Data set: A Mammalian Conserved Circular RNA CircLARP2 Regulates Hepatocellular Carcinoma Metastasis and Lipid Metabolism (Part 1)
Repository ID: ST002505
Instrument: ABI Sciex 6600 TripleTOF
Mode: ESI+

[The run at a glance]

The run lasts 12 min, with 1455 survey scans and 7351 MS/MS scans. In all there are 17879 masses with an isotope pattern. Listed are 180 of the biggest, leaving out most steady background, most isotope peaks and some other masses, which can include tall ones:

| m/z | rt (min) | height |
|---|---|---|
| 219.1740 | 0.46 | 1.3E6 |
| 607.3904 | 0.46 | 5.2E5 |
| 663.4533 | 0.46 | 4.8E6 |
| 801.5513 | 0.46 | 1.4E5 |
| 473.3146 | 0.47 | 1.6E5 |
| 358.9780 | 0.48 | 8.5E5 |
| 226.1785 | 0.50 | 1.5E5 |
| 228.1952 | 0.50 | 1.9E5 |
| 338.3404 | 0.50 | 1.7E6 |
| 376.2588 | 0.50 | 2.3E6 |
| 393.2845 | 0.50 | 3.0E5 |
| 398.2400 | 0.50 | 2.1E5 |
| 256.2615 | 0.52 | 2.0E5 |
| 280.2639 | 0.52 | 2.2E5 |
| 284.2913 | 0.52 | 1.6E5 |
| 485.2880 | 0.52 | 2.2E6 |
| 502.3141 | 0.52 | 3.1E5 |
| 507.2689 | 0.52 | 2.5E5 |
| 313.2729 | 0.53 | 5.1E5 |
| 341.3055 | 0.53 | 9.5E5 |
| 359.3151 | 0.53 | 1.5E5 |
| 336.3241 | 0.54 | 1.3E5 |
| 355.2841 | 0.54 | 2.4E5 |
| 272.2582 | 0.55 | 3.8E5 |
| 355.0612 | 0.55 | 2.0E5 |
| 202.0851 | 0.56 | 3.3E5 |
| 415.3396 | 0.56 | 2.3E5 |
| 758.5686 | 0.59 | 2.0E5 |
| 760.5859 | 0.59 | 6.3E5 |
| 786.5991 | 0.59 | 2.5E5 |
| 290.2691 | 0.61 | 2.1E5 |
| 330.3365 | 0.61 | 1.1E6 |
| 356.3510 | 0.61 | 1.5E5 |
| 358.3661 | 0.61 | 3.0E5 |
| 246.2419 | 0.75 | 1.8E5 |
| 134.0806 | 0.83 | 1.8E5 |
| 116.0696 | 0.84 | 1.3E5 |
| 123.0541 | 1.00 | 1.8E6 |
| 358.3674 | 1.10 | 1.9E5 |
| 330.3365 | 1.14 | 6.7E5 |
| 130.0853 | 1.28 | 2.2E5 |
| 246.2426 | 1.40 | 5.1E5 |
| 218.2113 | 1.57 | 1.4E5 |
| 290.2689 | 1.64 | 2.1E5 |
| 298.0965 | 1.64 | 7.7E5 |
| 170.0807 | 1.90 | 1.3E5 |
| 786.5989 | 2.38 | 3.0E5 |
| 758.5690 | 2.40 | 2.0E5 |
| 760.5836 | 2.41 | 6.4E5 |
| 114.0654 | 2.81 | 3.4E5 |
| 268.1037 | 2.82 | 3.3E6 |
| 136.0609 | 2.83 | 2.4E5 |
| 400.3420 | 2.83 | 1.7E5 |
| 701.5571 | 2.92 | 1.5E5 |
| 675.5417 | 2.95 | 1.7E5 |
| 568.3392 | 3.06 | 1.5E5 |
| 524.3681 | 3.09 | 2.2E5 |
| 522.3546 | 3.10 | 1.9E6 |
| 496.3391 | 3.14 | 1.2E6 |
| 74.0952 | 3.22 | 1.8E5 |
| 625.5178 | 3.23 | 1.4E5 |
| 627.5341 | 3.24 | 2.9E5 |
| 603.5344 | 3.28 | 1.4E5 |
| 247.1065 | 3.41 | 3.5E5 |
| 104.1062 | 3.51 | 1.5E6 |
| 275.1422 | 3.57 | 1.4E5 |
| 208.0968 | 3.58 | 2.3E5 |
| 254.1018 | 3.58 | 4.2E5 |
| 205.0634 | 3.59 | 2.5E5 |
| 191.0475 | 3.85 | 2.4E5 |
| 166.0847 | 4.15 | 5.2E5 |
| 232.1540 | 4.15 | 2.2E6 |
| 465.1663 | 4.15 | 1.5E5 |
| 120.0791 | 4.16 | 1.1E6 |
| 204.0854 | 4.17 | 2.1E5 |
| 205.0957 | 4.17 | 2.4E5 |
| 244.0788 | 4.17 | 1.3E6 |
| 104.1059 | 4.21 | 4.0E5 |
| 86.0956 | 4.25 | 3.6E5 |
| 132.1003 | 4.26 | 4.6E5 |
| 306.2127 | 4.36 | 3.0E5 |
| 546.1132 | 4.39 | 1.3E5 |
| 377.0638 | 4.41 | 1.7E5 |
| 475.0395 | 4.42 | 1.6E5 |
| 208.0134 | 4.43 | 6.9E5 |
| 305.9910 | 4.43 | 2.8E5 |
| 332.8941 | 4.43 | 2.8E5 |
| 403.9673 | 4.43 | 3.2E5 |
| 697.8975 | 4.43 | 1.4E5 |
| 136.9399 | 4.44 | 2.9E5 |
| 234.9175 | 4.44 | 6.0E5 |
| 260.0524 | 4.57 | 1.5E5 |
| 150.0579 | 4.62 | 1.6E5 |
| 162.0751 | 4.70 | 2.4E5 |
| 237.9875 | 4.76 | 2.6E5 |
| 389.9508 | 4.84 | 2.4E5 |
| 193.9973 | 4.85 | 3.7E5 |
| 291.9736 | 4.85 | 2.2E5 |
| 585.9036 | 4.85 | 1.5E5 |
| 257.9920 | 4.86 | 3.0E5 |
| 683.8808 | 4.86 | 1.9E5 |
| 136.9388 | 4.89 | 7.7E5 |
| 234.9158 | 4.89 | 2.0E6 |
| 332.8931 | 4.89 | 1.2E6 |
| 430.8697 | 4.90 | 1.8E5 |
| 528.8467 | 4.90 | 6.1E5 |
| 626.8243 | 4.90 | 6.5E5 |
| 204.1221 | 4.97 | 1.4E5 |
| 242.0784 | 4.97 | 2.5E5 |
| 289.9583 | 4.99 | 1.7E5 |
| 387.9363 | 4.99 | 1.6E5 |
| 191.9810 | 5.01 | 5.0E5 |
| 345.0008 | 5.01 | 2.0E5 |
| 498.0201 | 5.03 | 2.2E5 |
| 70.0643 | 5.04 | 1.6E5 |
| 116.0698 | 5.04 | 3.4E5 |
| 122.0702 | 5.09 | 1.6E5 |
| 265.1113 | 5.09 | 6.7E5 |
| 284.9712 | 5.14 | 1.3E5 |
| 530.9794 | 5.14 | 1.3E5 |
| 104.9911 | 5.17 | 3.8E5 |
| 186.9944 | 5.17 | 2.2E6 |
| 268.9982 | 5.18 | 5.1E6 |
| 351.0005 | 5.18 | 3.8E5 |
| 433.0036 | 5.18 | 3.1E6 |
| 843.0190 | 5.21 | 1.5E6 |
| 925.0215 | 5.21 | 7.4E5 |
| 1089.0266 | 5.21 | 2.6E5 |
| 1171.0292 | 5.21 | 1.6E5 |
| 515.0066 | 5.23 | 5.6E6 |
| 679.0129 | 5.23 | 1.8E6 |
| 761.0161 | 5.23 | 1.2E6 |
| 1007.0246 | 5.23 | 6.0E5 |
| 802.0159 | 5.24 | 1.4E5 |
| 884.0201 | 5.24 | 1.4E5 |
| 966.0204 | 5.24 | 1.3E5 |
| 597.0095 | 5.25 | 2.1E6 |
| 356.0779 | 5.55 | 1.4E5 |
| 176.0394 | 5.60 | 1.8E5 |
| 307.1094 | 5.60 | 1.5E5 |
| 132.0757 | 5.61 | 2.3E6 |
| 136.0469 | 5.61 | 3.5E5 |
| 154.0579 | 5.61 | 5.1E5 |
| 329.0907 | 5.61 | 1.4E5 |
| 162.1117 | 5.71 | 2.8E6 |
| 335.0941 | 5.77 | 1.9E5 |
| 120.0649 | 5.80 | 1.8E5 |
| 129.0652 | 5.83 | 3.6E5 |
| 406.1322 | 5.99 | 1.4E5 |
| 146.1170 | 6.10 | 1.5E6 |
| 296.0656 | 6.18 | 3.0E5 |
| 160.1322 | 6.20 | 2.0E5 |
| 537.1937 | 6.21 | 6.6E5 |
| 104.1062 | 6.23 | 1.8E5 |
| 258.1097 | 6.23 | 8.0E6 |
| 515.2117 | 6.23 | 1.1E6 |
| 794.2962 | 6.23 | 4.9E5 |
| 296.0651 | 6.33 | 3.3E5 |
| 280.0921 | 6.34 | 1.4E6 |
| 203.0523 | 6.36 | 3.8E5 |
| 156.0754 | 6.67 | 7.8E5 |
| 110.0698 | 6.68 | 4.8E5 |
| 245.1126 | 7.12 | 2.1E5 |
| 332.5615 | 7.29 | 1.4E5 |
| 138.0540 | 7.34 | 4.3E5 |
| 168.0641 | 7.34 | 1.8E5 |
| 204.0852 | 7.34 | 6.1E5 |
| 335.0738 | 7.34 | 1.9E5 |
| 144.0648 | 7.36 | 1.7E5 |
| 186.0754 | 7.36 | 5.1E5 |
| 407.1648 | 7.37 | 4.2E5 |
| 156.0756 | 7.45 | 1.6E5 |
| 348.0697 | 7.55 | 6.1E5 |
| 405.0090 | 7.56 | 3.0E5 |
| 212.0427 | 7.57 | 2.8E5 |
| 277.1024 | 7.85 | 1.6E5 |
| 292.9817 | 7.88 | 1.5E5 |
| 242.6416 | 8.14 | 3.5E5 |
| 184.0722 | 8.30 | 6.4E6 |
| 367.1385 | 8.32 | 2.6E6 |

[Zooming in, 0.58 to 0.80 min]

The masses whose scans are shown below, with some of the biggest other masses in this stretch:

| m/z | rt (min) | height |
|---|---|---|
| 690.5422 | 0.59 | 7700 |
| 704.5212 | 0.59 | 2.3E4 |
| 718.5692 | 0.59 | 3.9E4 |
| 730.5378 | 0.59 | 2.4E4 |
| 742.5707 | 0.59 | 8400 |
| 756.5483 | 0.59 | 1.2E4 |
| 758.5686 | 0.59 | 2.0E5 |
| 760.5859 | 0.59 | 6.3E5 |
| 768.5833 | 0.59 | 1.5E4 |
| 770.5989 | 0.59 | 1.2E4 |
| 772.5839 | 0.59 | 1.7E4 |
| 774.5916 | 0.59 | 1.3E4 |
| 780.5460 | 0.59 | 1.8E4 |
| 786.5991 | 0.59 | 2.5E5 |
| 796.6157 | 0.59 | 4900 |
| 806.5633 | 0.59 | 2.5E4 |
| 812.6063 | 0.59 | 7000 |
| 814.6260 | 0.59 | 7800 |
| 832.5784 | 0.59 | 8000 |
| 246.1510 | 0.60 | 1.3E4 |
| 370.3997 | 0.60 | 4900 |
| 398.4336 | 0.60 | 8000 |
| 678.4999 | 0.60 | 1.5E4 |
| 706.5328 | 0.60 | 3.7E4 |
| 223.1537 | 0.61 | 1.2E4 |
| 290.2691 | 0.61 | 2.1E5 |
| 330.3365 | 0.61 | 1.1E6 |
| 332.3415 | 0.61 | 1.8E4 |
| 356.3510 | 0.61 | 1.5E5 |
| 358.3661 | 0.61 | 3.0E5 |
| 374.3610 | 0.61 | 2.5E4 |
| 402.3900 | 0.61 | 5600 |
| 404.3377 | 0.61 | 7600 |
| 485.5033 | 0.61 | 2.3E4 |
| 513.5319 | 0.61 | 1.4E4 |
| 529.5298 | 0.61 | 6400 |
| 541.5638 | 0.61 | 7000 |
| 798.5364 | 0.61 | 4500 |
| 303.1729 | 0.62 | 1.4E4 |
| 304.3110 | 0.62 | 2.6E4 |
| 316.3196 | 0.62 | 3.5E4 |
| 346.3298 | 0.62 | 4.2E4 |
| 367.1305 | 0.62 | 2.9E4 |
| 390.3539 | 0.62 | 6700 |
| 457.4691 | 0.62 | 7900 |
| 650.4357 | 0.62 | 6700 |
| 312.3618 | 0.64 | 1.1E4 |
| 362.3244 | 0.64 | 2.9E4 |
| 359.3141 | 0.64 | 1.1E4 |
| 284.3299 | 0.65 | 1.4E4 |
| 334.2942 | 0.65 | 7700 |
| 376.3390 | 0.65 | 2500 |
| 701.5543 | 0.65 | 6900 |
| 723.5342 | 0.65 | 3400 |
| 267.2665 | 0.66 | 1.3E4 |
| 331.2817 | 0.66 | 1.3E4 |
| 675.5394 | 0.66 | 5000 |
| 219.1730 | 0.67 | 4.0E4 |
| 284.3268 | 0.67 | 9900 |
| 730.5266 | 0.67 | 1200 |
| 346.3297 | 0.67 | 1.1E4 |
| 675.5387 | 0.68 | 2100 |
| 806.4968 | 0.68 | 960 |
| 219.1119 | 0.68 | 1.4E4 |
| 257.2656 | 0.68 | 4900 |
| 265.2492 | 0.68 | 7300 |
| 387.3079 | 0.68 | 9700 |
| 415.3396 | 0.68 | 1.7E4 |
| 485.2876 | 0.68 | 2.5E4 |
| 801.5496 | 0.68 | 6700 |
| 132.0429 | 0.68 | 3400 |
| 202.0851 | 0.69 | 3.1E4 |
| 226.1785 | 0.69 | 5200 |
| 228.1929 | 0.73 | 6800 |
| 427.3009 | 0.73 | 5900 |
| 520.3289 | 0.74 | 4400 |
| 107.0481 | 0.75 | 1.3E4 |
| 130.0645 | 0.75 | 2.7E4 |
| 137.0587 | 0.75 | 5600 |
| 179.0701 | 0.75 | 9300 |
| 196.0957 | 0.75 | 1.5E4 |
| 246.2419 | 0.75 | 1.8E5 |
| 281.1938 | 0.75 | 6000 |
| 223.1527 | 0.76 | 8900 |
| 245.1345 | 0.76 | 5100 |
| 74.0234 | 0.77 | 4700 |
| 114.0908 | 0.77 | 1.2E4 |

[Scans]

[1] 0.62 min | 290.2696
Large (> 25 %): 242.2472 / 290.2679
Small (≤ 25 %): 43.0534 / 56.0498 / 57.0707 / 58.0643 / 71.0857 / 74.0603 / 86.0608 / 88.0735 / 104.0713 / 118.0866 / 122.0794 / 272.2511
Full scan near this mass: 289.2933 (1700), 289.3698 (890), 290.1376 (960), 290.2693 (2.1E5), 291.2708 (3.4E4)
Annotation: [M+H]+ of C16H35NO3; a weak lead is N,N-bis(2-hydroxyethyl)dodecan-1-amine oxide, CCCCCCCCCCCC[N+]([O-])(CCO)CCO or something close to it.
Annotated peaks:
- 56.0498 C3H6N+
- 57.0707 C4H9+
- 58.0643 C3H8N+
- 74.0603 C3H8NO+
- 118.0866 C5H12NO2+ (C11H24O lost)
- 122.0794 C4H12NO3+ (C12H24 lost)
- 242.2472 C15H32NO+ (CH4O2 lost)
- 290.2679 C16H36NO3+ precursor
Candidates for C16H35NO3 [M+H]+, with the chance of each:
- N,N-bis(2-hydroxyethyl)dodecan-1-amine oxide, CCCCCCCCCCCC[N+]([O-])(CCO)CCO, p=0.41
- something else, p=0.59

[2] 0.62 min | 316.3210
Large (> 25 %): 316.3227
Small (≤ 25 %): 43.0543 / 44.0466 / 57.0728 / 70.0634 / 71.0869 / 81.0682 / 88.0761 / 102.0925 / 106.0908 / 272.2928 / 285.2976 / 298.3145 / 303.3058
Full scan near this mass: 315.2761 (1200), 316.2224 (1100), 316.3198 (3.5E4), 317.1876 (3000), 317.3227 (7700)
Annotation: Best ion formula, uncertain: C19H42NO2+.

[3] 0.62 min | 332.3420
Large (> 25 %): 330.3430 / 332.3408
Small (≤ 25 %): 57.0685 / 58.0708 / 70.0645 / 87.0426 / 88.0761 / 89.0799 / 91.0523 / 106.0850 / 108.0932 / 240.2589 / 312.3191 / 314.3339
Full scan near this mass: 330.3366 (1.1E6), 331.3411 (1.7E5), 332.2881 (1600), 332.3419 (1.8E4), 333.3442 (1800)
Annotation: Best ion formula, uncertain: C20H44NO2+. The selected precursor is its M+2 isotope peak.

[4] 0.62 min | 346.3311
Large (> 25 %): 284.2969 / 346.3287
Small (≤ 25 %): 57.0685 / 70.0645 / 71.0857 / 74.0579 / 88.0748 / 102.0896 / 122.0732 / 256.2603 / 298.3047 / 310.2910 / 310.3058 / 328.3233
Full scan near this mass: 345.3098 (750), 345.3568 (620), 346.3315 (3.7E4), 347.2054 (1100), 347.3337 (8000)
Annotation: Ion formula C20H44NO3+; adduct and structure open. A better scan would help confirm this.

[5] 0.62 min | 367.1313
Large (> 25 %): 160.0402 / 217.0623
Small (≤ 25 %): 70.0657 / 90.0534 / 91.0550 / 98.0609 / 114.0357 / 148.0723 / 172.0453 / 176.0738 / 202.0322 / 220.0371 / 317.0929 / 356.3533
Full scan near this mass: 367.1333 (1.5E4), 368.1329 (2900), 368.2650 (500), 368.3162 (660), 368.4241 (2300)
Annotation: [M+H]+ of C17H22N2O5S; a weak lead is COC(=O)C(NC(=O)Cc1ccccc1)C1NC(C(=O)O)C(C)(C)S1 or something close to it.
Annotated peaks:
- 70.0657 C4H8N+
- 90.0534 C3H8NO2+
- 91.0550 C7H7+
- 98.0609 C5H8NO+
- 114.0357 C5H8NS+
- 160.0402 C9H6NO2+
- 176.0738 C7H14NO2S+ (C10H9NO3 lost)
- 202.0322 C11H8NOS+ (C6H15NO4 lost)
- 317.0929 C16H17N2O3S+
Candidates for C17H22N2O5S [M+H]+, with the chance of each:
- COC(=O)C(NC(=O)Cc1ccccc1)C1NC(C(=O)O)C(C)(C)S1, p=0.34
- something else, p=0.66

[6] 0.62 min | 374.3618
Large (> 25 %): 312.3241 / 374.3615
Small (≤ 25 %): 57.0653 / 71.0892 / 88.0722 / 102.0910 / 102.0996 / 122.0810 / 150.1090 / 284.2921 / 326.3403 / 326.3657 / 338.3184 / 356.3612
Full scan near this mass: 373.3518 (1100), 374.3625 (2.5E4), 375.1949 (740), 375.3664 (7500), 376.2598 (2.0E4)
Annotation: Best ion formula, uncertain: C22H48NO3+.
Annotated peaks:
- 102.0910 C5H12NO+
- 122.0810 C4H12NO3+
- 284.2921 C18H38NO+ (C4H10O2 lost)
- 312.3241 C20H42NO+ (C2H6O2 lost)
- 326.3403 C21H44NO+ (CH4O2 lost)
- 374.3615 C22H48NO3+ precursor

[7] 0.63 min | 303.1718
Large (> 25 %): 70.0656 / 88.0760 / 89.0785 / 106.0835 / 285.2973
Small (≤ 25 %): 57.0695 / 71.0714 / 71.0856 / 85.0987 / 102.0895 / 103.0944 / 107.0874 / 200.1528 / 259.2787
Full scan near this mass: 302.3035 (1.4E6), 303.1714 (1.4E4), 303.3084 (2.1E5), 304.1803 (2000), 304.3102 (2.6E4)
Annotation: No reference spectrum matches. No confident formula. By mass alone: 88.0760 C4H10NO+, 71.0856 C5H11+, 70.0656 C4H8N+, 57.0695 C4H9+. The spectrum may be mixed.

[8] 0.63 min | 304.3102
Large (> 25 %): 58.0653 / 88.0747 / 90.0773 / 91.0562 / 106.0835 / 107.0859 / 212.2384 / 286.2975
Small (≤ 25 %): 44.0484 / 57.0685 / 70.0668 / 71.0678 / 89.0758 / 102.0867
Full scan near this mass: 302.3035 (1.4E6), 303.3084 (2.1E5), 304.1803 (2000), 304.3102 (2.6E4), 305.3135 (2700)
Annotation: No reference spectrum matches. No confident formula. By mass alone: 88.0747 C4H10NO+, 58.0653 C3H8N+, 57.0685 C4H9+, 44.0484 C2H6N+.

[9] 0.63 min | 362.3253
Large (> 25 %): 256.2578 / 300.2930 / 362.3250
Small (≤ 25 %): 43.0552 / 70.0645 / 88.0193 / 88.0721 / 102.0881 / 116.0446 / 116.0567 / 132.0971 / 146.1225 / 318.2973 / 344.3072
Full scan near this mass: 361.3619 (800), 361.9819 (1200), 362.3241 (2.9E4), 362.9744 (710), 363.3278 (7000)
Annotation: Ion formula C20H44NO4+; adduct and structure open. A better scan would help confirm this. Some main peaks are unassigned, so the spectrum may be mixed.

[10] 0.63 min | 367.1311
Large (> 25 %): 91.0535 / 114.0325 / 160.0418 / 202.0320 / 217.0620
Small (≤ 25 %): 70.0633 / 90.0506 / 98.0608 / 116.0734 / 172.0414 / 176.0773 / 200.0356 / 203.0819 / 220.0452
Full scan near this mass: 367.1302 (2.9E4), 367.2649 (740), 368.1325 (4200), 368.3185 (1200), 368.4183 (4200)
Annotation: Best ion formula, uncertain: C17H23N2O5S+.
Annotated peaks:
- 91.0535 C7H7+
- 98.0608 C5H8NO+
- 160.0418 C6H10NO2S+
- 172.0414 C7H10NO2S+ (C10H13NO3 lost)
- 202.0320 C11H8NOS+ (C6H15NO4 lost)
- 203.0819 C11H11N2O2+ (C6H12O3S lost)

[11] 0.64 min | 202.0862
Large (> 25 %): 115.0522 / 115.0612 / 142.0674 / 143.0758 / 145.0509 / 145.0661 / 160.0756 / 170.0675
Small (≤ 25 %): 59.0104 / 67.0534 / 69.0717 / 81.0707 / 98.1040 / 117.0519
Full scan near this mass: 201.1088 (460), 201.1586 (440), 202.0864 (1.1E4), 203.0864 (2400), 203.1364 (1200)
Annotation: Ion formula C12H12NO2+; adduct and structure open. A better scan would help confirm this. Some main peaks are unassigned, so the spectrum may be mixed.

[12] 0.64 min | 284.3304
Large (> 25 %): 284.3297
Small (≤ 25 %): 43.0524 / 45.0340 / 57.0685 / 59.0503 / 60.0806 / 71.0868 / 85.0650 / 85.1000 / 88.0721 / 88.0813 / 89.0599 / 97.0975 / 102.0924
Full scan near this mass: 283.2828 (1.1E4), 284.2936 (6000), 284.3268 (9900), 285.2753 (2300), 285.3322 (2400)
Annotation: Best ion formula, uncertain: C19H42N+.

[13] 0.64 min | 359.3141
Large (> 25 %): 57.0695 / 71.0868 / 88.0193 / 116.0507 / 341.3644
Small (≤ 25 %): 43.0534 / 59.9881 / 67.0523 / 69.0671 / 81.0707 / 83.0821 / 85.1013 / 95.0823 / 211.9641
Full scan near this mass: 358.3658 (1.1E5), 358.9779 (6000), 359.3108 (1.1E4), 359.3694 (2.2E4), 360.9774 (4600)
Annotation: Ion formula C21H43O4+; adduct and structure open. The spectrum may be mixed.

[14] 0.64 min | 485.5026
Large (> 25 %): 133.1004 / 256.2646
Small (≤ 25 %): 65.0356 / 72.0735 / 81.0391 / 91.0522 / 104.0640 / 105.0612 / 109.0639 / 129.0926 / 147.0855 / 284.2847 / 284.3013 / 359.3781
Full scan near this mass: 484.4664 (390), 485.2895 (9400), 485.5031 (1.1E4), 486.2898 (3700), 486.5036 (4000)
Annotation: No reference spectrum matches. Formula candidates: C30H65N2O2+, score 0.49.

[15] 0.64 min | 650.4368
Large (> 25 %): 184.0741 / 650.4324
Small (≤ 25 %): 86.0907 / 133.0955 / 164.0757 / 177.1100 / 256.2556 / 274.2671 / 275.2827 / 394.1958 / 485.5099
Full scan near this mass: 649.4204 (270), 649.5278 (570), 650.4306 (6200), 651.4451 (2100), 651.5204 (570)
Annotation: Likely the lipid PC 25:1;O (C33H64NO9P, [M+H]+).

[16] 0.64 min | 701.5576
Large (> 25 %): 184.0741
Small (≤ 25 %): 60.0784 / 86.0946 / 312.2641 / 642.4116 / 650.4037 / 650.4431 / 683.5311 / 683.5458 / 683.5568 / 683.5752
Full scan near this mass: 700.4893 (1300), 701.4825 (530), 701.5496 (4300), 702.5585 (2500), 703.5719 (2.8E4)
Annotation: Fragments are those of a sphingomyelin. Mass fits SM 34:2;O2, C39H77N2O6P, as [M+H]+.

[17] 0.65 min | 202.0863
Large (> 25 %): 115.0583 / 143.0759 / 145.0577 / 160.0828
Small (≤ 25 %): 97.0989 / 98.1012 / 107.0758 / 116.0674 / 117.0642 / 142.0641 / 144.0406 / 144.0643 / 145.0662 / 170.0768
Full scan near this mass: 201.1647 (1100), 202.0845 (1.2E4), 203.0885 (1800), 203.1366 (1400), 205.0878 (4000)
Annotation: Ion formula C12H12NO2+; adduct and structure open. A better scan would help confirm this. Some main peaks are unassigned, so the spectrum may be mixed.

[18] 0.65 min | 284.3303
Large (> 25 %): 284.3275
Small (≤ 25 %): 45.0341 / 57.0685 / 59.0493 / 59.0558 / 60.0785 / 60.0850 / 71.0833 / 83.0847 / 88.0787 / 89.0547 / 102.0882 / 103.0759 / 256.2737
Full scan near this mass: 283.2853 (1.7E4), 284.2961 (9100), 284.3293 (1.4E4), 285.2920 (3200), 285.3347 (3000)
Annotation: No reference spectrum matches. No confident formula. By mass alone: 83.0847 C6H11+, 59.0493 C3H7O+, 57.0685 C4H9+, 45.0341 C2H5O+.

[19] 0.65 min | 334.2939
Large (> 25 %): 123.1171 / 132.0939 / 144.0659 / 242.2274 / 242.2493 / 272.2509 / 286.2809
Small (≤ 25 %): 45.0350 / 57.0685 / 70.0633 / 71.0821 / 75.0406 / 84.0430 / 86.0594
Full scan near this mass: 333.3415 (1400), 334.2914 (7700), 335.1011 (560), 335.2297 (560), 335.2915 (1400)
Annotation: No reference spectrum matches. No confident formula. By mass alone: 123.1171 C9H15+, 86.0594 C4H8NO+, 57.0685 C4H9+.

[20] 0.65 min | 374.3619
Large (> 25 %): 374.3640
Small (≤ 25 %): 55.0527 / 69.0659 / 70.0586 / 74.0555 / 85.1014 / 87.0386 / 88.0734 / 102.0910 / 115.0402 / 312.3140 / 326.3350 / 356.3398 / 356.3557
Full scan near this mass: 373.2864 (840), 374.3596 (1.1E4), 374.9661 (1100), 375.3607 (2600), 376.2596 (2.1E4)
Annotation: Ion formula C22H48NO3+; adduct and structure open. This ion alone may not settle the call.

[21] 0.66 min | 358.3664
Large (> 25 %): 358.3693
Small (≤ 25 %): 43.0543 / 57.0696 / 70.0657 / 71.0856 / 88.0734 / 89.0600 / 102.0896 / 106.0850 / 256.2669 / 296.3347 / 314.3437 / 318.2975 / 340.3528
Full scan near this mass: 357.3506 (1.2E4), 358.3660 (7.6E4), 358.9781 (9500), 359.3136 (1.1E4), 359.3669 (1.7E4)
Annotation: Best ion formula, uncertain: C22H48NO2+. A better scan would help confirm this.

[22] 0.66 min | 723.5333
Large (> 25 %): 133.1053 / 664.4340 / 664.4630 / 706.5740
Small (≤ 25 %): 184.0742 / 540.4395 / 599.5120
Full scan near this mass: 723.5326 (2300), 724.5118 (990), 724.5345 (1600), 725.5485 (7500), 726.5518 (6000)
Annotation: Comes out with scan 16, and the two masses fit one molecule, C39H77N2O6P, as [M+H]+ there and [M+Na]+ here. That would make the ion C39H77N2NaO6P+.

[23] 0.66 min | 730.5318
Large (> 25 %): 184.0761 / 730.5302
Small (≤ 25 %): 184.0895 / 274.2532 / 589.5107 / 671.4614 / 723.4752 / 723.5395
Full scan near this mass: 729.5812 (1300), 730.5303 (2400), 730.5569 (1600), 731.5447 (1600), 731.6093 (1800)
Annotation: Best ion formula, uncertain: C40H77NO8P+. The spectrum may be mixed.
Annotated peaks:
- 184.0761 C12H10NO+
- 274.2532 C19H32N+
- 671.4614 C37H68O8P+ (C3H9N lost)
- 730.5302 C40H77NO8P+ precursor

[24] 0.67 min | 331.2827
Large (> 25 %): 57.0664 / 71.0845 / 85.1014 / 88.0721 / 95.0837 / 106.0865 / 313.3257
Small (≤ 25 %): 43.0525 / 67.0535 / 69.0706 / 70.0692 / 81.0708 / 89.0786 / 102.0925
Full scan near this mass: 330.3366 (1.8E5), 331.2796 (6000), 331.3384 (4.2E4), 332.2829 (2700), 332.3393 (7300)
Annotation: Best ion formula, uncertain: C19H39O4+. The spectrum may be mixed.

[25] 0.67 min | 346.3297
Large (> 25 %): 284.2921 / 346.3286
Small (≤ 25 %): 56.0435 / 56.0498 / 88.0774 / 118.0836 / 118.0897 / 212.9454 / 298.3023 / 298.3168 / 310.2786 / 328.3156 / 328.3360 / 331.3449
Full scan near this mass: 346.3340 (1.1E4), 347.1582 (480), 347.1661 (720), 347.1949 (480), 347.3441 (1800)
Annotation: Best ion formula, uncertain: C20H44NO3+. A better scan would help confirm this.

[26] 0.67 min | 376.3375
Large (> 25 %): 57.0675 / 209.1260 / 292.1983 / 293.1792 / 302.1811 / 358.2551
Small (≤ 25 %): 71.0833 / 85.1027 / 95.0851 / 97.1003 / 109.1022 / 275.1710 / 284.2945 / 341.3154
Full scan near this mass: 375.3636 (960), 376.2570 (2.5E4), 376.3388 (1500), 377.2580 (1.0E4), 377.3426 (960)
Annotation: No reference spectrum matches. No confident formula. By mass alone: 109.1022 C8H13+, 97.1003 C7H13+. The spectrum may be mixed.

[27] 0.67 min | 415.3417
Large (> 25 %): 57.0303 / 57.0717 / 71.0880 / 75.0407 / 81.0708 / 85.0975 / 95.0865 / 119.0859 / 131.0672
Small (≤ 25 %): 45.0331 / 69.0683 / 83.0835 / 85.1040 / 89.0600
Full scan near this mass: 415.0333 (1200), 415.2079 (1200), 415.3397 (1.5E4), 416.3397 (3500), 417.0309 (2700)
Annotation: Best ion formula, uncertain: C24H47O5+. This spectrum alone may not be enough to confirm it. Some main peaks are unassigned, so the spectrum may be mixed.

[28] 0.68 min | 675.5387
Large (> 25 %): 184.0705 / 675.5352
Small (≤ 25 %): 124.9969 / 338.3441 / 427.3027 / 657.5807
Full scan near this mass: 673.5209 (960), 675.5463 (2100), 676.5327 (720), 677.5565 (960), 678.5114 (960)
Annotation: Ion formula C37H76N2O6P+; adduct and structure open.

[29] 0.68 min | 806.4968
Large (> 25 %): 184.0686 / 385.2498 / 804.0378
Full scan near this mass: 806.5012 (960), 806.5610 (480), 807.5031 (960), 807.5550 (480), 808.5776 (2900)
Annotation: Best ion formula, uncertain: C44H73NO10P+.

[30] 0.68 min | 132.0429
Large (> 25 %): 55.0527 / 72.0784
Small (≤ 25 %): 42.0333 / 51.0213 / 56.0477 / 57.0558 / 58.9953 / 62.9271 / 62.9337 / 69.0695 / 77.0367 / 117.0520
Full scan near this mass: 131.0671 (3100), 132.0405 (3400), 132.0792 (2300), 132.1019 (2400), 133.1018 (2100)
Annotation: Best ion formula, uncertain: C8H6NO+. May be an in-source fragment. Some main peaks are unassigned, so the spectrum may be mixed. The spectrum may be mixed.

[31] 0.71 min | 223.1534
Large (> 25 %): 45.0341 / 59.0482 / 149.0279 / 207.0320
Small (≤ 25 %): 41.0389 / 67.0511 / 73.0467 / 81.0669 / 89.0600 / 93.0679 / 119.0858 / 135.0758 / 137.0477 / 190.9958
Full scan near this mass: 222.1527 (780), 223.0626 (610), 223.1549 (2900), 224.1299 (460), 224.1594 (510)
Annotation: C10H23O5+; most likely C10H22O5 as [M+H]+. No structure assigned. A better scan would help confirm this.
Annotated peaks:
- 41.0389 C3H5+
- 45.0341 C2H5O+ (C8H18O4 lost)
- 59.0482 C3H7O+ (C7H16O4 lost)
- 89.0600 C4H9O2+ (C6H14O3 lost)
- 119.0858 C9H11+
Candidates for C10H22O5 [M+H]+, with the chance of each:
- Tetraglyme, COCCOCCOCCOCCOC, p=0.23
- COCCOCCCOCCOCCO (in silico), p=0.04
- CC(O)COC(C)COCCOCCO (in silico), p=0.03
- something else, p=0.70

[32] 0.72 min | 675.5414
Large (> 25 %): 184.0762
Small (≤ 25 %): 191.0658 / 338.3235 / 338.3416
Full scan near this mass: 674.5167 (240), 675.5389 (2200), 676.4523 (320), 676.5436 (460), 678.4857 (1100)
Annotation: C37H76N2O6P+; most likely C37H75N2O6P as [M+H]+. No structure assigned.
Annotated peaks:
- 184.0762 C12H10NO+
- 338.3416 C22H44NO+

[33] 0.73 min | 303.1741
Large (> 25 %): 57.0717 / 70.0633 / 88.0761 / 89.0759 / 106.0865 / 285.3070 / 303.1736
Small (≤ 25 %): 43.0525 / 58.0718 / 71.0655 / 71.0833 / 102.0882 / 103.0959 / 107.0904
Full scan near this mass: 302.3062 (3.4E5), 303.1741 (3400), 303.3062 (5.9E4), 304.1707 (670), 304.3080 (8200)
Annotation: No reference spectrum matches. No confident formula. By mass alone: 106.0865 C4H12NO2+, 88.0761 C4H10NO+. The spectrum may be mixed.

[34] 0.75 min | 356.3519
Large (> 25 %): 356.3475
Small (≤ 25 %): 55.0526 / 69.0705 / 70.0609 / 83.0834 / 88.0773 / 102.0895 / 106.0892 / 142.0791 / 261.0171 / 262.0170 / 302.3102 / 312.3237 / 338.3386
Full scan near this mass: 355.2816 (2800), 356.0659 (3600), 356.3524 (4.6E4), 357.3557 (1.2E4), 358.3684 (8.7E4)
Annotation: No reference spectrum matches. No confident formula. By mass alone: 69.0705 C5H9+, 55.0526 C4H7+.

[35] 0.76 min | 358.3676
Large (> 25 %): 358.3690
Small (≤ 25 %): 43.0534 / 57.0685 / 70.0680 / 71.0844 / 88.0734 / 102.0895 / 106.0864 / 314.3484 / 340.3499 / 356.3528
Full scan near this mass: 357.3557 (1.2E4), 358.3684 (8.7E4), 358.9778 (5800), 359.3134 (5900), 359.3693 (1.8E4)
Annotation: Ion formula C22H48NO2+; adduct and structure open. A better scan would help confirm this.

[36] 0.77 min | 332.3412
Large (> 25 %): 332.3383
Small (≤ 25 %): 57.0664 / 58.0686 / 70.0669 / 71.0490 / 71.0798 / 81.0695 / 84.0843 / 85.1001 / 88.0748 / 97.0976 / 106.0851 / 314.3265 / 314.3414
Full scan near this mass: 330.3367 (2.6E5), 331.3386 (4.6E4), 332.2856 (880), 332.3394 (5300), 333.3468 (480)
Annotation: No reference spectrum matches. No confident formula. By mass alone: 106.0851 C4H12NO2+, 88.0748 C4H10NO+, 85.1001 C6H13+.

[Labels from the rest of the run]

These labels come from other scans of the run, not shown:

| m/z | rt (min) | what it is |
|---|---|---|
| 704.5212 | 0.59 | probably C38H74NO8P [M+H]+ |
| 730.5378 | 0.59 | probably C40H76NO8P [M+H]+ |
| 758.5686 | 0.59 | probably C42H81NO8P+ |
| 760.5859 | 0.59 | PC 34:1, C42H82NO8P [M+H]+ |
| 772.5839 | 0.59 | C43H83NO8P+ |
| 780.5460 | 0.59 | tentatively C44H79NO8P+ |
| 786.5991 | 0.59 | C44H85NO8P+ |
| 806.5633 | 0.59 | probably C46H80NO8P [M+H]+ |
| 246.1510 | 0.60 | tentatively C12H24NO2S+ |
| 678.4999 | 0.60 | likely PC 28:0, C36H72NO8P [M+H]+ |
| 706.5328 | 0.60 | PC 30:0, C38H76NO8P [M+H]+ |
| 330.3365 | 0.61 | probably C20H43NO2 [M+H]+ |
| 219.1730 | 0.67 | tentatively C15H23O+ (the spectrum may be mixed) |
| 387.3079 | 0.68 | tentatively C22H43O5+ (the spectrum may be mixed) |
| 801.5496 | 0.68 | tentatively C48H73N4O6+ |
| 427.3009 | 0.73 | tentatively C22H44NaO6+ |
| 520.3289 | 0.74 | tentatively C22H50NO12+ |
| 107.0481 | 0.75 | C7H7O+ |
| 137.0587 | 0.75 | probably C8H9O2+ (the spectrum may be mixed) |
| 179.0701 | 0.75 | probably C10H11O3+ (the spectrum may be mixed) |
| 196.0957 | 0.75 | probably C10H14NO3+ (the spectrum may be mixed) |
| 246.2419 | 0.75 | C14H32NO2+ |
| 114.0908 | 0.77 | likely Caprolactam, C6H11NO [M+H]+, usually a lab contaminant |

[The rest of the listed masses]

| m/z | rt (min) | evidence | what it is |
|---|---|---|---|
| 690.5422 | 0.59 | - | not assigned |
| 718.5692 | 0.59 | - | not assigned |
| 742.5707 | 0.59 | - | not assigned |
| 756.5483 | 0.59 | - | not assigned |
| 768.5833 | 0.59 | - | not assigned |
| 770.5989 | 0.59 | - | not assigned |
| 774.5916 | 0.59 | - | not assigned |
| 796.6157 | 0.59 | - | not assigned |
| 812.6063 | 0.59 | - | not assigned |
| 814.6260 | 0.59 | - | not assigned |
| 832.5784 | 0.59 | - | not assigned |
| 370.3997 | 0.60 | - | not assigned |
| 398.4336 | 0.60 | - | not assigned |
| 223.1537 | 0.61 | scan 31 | probably C10H22O5 [M+H]+ |
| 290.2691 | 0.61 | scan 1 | tentatively N,N-bis(2-hydroxyethyl)dodecan-1-amine oxide or an isomer, C16H35NO3 [M+H]+, usually a lab contaminant |
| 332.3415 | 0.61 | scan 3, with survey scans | probably an isotope peak of 330.3365 |
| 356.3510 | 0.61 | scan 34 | not assigned |
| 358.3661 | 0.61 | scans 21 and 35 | tentatively C22H48NO2+ |
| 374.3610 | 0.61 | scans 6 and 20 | tentatively C22H48NO3+ |
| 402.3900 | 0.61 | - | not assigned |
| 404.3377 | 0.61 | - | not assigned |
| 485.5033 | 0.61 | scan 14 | not assigned |
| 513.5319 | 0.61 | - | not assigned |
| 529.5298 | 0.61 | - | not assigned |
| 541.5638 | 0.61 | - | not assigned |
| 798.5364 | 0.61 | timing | probably [M+K]+ of the molecule that gives 760.5859 (PC 34:1) |
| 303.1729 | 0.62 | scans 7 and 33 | not assigned |
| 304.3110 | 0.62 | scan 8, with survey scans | probably an isotope peak of 302.3047 |
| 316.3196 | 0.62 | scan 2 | tentatively C19H42NO2+ |
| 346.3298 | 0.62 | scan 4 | probably C20H44NO3+ |
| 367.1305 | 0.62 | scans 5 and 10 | tentatively COC(=O)C(NC(=O)Cc1ccccc1)C1NC(C(=O)O)C(C)(C)S1 or an isomer, C17H22N2O5S [M+H]+ |
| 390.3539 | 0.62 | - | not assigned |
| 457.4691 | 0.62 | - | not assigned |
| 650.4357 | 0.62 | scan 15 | likely PC 25:1;O, C33H64NO9P [M+H]+ |
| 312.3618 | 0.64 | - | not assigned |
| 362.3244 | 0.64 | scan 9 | probably C20H44NO4+ (the spectrum may be mixed) |
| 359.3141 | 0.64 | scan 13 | probably C21H43O4+ (the spectrum may be mixed) |
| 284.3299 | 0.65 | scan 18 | not assigned |
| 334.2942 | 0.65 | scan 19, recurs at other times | not assigned (perhaps background, or a peak's tail) |
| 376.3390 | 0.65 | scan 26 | not assigned |
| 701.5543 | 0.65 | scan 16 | SM 34:2;O2, C39H77N2O6P [M+H]+ |
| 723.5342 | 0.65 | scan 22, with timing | probably [M+Na]+ of the molecule that gives 701.5543 (SM 34:2;O2) |
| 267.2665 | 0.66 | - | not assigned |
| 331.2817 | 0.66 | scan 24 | tentatively C19H39O4+ (the spectrum may be mixed) |
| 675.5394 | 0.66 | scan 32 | probably C37H75N2O6P [M+H]+ |
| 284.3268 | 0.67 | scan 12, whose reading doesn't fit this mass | not assigned |
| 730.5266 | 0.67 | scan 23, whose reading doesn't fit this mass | not assigned |
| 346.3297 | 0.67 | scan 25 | tentatively C20H44NO3+ |
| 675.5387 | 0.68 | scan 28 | probably C37H76N2O6P+ |
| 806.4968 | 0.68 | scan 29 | tentatively C44H73NO10P+ |
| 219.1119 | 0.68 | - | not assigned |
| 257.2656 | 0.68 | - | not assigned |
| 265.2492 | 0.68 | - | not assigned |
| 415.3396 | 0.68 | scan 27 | tentatively C24H47O5+ (the spectrum may be mixed) |
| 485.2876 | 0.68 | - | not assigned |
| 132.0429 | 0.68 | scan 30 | tentatively C8H6NO+ (the spectrum may be mixed) |
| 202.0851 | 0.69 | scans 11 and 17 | probably C12H12NO2+ (the spectrum may be mixed) |
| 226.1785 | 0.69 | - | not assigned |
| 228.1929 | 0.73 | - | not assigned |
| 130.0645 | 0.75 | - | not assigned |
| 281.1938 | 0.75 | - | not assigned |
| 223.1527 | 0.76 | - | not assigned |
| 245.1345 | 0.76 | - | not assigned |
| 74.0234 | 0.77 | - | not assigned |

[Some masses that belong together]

- At 0.59 min, 2 masses probably come from one molecule, PC 34:1 (C42H82NO8P): 760.5859 [M+H]+ and 798.5364 [M+K]+.
- At 0.65 min, 2 masses probably come from one molecule, SM 34:2;O2 (C39H77N2O6P): 701.5543 [M+H]+ and 723.5342 [M+Na]+.